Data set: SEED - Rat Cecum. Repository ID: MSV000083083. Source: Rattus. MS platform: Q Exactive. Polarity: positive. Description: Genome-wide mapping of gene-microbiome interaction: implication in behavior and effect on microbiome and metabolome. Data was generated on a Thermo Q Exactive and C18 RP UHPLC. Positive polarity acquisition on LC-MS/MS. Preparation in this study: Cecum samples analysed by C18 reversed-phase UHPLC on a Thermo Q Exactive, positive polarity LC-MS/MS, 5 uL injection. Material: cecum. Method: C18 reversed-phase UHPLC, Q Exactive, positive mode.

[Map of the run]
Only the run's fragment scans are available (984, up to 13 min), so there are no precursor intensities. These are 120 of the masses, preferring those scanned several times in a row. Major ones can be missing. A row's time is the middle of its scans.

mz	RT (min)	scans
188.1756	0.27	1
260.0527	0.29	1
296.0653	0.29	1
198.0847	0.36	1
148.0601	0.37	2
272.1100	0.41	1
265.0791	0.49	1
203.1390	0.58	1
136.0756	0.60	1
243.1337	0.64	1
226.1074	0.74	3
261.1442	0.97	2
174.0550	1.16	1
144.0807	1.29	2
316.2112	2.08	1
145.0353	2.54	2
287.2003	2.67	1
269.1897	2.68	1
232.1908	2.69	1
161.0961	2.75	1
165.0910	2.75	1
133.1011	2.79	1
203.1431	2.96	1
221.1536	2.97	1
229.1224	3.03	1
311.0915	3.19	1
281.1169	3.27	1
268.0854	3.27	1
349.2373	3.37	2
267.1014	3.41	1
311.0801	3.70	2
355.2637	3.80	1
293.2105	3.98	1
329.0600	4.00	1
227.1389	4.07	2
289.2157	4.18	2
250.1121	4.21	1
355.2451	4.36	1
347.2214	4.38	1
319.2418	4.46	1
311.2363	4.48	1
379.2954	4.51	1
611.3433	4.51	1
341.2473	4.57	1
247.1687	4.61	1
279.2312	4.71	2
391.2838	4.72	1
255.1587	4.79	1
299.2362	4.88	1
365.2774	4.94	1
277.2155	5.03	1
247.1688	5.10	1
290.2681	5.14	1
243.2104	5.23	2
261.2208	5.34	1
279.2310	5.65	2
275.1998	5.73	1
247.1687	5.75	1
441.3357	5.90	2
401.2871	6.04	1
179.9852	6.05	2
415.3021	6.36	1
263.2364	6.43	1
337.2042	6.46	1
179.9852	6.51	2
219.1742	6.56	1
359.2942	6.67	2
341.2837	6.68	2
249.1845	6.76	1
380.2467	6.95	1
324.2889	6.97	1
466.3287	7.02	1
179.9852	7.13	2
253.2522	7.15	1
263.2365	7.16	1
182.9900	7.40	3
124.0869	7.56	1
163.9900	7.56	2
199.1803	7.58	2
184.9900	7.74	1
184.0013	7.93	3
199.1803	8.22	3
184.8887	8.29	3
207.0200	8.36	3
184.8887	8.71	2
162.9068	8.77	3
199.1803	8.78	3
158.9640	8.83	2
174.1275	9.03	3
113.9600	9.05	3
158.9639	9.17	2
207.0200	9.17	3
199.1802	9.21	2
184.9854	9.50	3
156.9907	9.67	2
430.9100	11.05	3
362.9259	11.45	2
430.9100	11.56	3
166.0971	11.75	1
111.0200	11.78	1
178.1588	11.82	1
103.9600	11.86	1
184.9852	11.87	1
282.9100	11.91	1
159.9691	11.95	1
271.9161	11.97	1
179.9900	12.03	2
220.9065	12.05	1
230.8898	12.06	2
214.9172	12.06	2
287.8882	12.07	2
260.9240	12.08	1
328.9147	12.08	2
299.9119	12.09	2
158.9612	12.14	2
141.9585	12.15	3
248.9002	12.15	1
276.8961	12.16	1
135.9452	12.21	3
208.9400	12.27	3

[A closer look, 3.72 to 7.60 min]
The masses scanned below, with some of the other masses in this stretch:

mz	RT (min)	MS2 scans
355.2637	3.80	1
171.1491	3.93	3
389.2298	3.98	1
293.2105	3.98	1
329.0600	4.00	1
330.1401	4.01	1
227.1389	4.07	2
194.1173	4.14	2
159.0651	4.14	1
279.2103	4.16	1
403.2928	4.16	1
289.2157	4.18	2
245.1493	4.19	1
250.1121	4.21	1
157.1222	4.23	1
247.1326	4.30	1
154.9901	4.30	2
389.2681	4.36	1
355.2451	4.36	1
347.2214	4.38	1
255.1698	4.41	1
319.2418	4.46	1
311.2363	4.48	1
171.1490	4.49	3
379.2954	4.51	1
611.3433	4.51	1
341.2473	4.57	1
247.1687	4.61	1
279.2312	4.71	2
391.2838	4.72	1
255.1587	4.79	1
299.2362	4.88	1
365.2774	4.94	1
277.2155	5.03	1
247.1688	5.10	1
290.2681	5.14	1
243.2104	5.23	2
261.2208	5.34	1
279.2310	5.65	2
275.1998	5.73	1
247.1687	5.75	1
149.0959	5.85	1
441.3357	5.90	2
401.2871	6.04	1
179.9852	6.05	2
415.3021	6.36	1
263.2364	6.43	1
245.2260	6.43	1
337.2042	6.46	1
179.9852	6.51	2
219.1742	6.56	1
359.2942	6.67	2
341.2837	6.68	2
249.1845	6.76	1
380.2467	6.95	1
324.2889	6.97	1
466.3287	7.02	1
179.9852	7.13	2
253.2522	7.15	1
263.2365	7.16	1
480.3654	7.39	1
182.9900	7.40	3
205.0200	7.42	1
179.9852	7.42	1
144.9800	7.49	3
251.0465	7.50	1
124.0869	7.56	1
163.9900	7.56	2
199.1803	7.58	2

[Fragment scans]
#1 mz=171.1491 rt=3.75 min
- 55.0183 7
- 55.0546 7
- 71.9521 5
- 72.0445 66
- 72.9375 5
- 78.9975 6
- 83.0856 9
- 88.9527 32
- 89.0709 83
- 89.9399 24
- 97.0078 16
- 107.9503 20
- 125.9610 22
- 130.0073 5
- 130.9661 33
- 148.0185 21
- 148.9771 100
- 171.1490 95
Ion formula probably C9H19N2O+.

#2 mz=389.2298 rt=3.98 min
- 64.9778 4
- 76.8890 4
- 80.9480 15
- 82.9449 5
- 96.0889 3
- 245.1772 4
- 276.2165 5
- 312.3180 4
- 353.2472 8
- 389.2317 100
Ion formula probably C21H34NaO5+. This scan alone may not settle the call.

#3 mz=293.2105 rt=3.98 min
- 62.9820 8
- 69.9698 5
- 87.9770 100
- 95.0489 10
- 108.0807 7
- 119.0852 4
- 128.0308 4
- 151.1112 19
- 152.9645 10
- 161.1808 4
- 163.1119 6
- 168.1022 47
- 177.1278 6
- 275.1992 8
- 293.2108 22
Ion formula C18H29O3+; adduct and structure open. This scan alone may not settle the call. Much of the strong signal is not assigned to this ion.

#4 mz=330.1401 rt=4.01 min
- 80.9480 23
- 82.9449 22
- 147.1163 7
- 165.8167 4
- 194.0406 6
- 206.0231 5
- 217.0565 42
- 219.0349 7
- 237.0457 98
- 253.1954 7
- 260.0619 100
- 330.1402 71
Ion formula C12H20N5O6+; adduct and structure open. Another ion of the same compound would help confirm this.

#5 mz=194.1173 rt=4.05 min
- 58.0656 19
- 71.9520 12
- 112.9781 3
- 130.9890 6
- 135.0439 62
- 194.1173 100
Likely formula C11H16NO2 ([M]+, ion C11H16NO2+). (p = 0.81).
Structure candidates for C11H16NO2 [M]+, most likely first:
(4-carboxyphenyl)methyl-trimethylazanium, C[N+](C)(C)Cc1ccc(C(=O)O)cc1 48%
(3-carboxyphenyl)methyl-trimethylazanium, C[N+](C)(C)Cc1cccc(C(=O)O)c1 3%
other 49%
Fragment ions:
58.0656: C3H8N+
135.0439: C8H7O2+
194.1173: precursor

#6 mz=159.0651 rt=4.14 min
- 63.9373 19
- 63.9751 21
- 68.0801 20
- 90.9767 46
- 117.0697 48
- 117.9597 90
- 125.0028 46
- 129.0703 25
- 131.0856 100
Ion formula probably C7H11O4+. This scan alone may not settle the call.

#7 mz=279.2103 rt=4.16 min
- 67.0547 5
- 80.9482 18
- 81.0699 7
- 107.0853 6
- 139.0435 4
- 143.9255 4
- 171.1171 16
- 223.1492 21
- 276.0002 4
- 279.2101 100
Ion formula probably C21H27+. This scan alone may not settle the call.

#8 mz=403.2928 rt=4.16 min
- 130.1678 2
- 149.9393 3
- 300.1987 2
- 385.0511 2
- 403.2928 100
Ion formula C22H40N2NaO3+; adduct and structure open. Another ion of the same compound would help confirm this.

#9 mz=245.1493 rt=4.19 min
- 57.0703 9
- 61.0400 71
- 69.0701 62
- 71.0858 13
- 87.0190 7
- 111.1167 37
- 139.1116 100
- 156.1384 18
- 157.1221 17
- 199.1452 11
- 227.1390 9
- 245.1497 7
[M+H]+ of C11H20N2O4; best candidate, uncertain: 2-(carbamoylcarbamoyl)-2-ethyl-3-methylhexanoic acid, CCCC(C)C(CC)(C(=O)O)C(=O)NC(N)=O. (p = 0.67). Class: Carboxylic acids and derivatives.
Structure candidates for C11H20N2O4 [M+H]+, most likely first:
2-(carbamoylcarbamoyl)-2-ethyl-3-methylhexanoic acid, CCCC(C)C(CC)(C(=O)O)C(=O)NC(N)=O 67%
other 33%
Fragment ions:
57.0703: C4H9+
69.0701: C5H9+
71.0858: C5H11+
87.0190: C2H3N2O2+
111.1167: C8H15+
139.1116: C9H15O+
156.1384: C9H18NO+
157.1221: C9H17O2+
227.1390: C11H19N2O3+
245.1497: precursor

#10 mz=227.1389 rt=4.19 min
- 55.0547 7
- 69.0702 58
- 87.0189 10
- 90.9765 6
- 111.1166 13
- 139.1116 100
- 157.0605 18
[M+H]+ of C11H18N2O3; best candidate, uncertain: pentobarbital, CCCC(C)C1(CC)C(=O)NC(=O)NC1=O. (p = 0.66).
Structure candidates for C11H18N2O3 [M+H]+, most likely first:
pentobarbital, CCCC(C)C1(CC)C(=O)NC(=O)NC1=O 66%
Amobarbital, CCC1(CCC(C)C)C(=O)N=C(O)NC1=O 20%
other 14%
Fragment ions:
55.0547: C4H7+
69.0702: C5H9+
87.0189: C2H3N2O2+
111.1166: C8H15+
139.1116: C9H15O+
157.0605: C6H9N2O3+

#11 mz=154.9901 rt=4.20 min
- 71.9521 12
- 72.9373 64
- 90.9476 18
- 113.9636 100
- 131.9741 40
Reads as inorganic or metal-containing ion. (p = 0.80)

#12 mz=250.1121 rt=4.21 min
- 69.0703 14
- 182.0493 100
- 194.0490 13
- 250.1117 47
[M+H]+ of C11H15N5S; best candidate, uncertain: N-(3-methylbut-2-enyl)-2-methylsulfanyl-7H-purin-6-amine, CSc1nc(NCC=C(C)C)c2[nH]cnc2n1. (p = 0.62).
Structure candidates for C11H15N5S [M+H]+, most likely first:
N-(3-methylbut-2-enyl)-2-methylsulfanyl-7H-purin-6-amine, CSc1nc(NCC=C(C)C)c2[nH]cnc2n1 62%
other 38%
Fragment ions:
69.0703: C5H9+
182.0493: C6H8N5S+
194.0490: C7H8N5S+
250.1117: precursor

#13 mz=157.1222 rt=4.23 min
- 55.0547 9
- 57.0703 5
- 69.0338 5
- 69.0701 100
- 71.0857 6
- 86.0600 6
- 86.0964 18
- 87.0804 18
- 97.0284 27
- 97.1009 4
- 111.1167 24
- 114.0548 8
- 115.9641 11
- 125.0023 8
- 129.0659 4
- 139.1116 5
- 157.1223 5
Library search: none. No formula scored well. Precursor loses CH2O2 to 111.1167. By mass alone: 139.1116 C9H15O+, 111.1167 C8H15+, 87.0804 C5H11O+, 86.0964 C5H12N+, 86.0600 C4H8NO+, 71.0857 C5H11+, 69.0701 C5H9+, 69.0338 C4H5O+, 55.0547 C4H7+. Often a marker: 86.0964 (leucine or isoleucine immonium); isomers are possible.

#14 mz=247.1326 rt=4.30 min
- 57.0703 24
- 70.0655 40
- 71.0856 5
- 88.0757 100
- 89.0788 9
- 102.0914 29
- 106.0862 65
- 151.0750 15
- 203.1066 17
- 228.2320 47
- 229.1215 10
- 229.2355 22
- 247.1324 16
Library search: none. No formula scored well. Precursor loses H2O to 229.1215. By mass alone: 102.0914 C5H12NO+, 88.0757 C4H10NO+, 71.0856 C5H11+, 70.0655 C4H8N+, 57.0703 C4H9+. Often a marker: 70.0655 (proline immonium); isomers are possible.

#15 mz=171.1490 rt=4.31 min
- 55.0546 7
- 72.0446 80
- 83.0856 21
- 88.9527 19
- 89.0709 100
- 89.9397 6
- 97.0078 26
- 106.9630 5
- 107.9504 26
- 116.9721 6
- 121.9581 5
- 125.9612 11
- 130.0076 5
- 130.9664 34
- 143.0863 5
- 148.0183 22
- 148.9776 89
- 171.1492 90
[M+H]+ of C9H18N2O; best candidate, uncertain: 3-Cyclohexyl-1,1-dimethylurea, CN(C)C(=O)NC1CCCCC1.

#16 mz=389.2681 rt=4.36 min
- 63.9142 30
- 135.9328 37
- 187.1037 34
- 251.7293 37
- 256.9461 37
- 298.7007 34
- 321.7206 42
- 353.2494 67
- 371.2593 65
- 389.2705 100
Ion formula probably C24H37O4+.

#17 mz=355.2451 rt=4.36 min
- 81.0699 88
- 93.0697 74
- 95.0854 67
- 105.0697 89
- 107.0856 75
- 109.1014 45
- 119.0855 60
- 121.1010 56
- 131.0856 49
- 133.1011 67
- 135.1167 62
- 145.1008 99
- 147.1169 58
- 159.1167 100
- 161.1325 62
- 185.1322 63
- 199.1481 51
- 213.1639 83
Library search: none. Formula candidates: C24H35S+ 0.12; C18H36NaO5+ 0.11. By mass alone: 161.1325 C12H17+, 159.1167 C12H15+, 147.1169 C11H15+, 145.1008 C11H13+, 135.1167 C10H15+, 133.1011 C10H13+, 131.0856 C10H11+, 121.1010 C9H13+, 119.0855 C9H11+, 109.1014 C8H13+, 107.0856 C8H11+, 105.0697 C8H9+, 95.0854 C7H11+, 93.0697 C7H9+, 81.0699 C6H9+.

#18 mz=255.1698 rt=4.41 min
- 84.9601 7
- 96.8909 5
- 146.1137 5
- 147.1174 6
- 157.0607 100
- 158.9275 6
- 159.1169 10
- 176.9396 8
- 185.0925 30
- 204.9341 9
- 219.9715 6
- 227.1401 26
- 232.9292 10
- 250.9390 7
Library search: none. No formula scored well. By mass alone: 157.0607 C6H9N2O3+.

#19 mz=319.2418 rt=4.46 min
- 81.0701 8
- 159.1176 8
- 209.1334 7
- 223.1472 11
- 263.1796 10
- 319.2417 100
Ion formula probably C24H31+. (p = 0.78).
Fragment ions:
81.0701: C6H9+
159.1176: C12H15+
223.1472: C17H19+
263.1796: C20H23+
319.2417: precursor

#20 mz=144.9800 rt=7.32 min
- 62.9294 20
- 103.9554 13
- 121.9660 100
Reads as inorganic or metal-containing ion. This scan alone may not settle the call. (p = 0.78)

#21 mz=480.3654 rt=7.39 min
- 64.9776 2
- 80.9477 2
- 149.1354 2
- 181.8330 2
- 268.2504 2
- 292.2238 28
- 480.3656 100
Ion formula probably C26H51NNaO5+. (p = 0.72).
Fragment ions:
292.2238: C16H31NNaO2+
480.3656: precursor

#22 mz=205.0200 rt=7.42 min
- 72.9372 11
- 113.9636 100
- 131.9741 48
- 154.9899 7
Reads as inorganic or metal-containing ion. (p = 0.80)

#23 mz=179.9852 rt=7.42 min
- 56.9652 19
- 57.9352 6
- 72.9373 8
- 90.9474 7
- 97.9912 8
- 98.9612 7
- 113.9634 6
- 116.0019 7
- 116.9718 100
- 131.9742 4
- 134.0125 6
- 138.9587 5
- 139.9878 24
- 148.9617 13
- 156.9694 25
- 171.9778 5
Reads as iron adduct ion (FeC5H6N3O+). (p = 0.97)

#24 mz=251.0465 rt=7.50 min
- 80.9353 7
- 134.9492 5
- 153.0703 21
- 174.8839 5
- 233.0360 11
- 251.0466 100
Likely formula C12H11O4P ([M+H]+, ion C12H12O4P+). (p = 0.77).
Structure candidates for C12H11O4P [M+H]+, most likely first:
(4-phenylphenyl) dihydrogen phosphate, O=P(O)(O)Oc1ccc(-c2ccccc2)cc1 33%
(3-phenylphenyl) dihydrogen phosphate, O=P(O)(O)Oc1cccc(-c2ccccc2)c1 4%
(4-hydroxy-2-phenylphenyl)phosphonic acid, O=P(O)(O)c1ccc(O)cc1-c1ccccc1 4%
(2-phenylphenyl) dihydrogen phosphate, O=P(O)(O)Oc1ccccc1-c1ccccc1 3%
other 56%
Fragment ions:
153.0703: C12H9+
233.0360: C12H10O3P+
251.0466: precursor

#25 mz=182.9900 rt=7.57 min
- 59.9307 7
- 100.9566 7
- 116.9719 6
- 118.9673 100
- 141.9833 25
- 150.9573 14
Reads as inorganic or metal-containing ion. (p = 0.80)

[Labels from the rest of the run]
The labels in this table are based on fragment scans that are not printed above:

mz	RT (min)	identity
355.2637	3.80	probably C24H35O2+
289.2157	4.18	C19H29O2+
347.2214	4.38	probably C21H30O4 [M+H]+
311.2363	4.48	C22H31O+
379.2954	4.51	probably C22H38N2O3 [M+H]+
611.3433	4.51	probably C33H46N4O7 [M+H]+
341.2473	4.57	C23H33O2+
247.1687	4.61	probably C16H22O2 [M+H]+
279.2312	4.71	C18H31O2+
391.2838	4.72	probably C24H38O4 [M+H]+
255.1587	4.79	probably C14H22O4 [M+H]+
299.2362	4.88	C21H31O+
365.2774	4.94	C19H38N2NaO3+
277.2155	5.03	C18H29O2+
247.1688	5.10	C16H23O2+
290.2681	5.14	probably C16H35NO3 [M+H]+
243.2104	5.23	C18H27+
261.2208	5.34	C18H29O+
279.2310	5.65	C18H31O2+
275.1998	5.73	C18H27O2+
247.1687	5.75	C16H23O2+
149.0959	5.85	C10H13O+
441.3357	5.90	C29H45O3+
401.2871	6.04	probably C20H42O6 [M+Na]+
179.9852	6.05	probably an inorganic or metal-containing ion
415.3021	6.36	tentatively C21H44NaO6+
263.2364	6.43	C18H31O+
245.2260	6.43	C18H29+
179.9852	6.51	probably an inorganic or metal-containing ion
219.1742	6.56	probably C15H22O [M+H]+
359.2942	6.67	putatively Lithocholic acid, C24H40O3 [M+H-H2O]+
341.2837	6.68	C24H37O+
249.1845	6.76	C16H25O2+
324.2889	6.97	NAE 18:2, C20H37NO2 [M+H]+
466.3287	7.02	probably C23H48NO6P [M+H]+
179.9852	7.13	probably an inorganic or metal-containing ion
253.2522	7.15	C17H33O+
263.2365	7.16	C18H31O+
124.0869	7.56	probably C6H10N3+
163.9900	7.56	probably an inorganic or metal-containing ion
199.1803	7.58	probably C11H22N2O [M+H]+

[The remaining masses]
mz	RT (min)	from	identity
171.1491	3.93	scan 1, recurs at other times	tentatively C9H19N2O+ (perhaps background, or a peak's tail)
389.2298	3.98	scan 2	tentatively C21H34NaO5+
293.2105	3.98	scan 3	probably C18H29O3+ (the spectrum may be mixed)
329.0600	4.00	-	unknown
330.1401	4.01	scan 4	probably C12H20N5O6+
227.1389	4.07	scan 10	tentatively pentobarbital, C11H18N2O3 [M+H]+
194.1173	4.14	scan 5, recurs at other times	probably C11H16NO2 [M]+ (perhaps background, or a peak's tail)
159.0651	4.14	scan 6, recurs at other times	tentatively C7H11O4+ (perhaps background, or a peak's tail)
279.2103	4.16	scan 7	tentatively C21H27+
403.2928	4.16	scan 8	probably C22H40N2NaO3+
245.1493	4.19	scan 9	tentatively 2-(carbamoylcarbamoyl)-2-ethyl-3-methylhexanoic acid, C11H20N2O4 [M+H]+
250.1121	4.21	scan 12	tentatively N-(3-methylbut-2-enyl)-2-methylsulfanyl-7H-purin-6-amine, C11H15N5S [M+H]+
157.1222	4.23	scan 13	unknown
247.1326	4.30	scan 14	unknown
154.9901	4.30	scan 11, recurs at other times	probably an inorganic or metal-containing ion (perhaps background, or a peak's tail)
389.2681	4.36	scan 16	tentatively C24H37O4+
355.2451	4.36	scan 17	unknown
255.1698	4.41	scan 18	unknown
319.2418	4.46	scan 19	tentatively C24H31+
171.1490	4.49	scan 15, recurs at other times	tentatively 3-Cyclohexyl-1,1-dimethylurea, C9H18N2O [M+H]+ (perhaps background, or a peak's tail)
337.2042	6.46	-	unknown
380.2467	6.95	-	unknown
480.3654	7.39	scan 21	tentatively C26H51NNaO5+
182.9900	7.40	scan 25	probably an inorganic or metal-containing ion
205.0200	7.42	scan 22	probably an inorganic or metal-containing ion
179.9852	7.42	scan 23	probably an iron adduct ion
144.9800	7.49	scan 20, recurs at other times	probably an inorganic or metal-containing ion (perhaps background, or a peak's tail)
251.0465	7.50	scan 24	probably C12H11O4P [M+H]+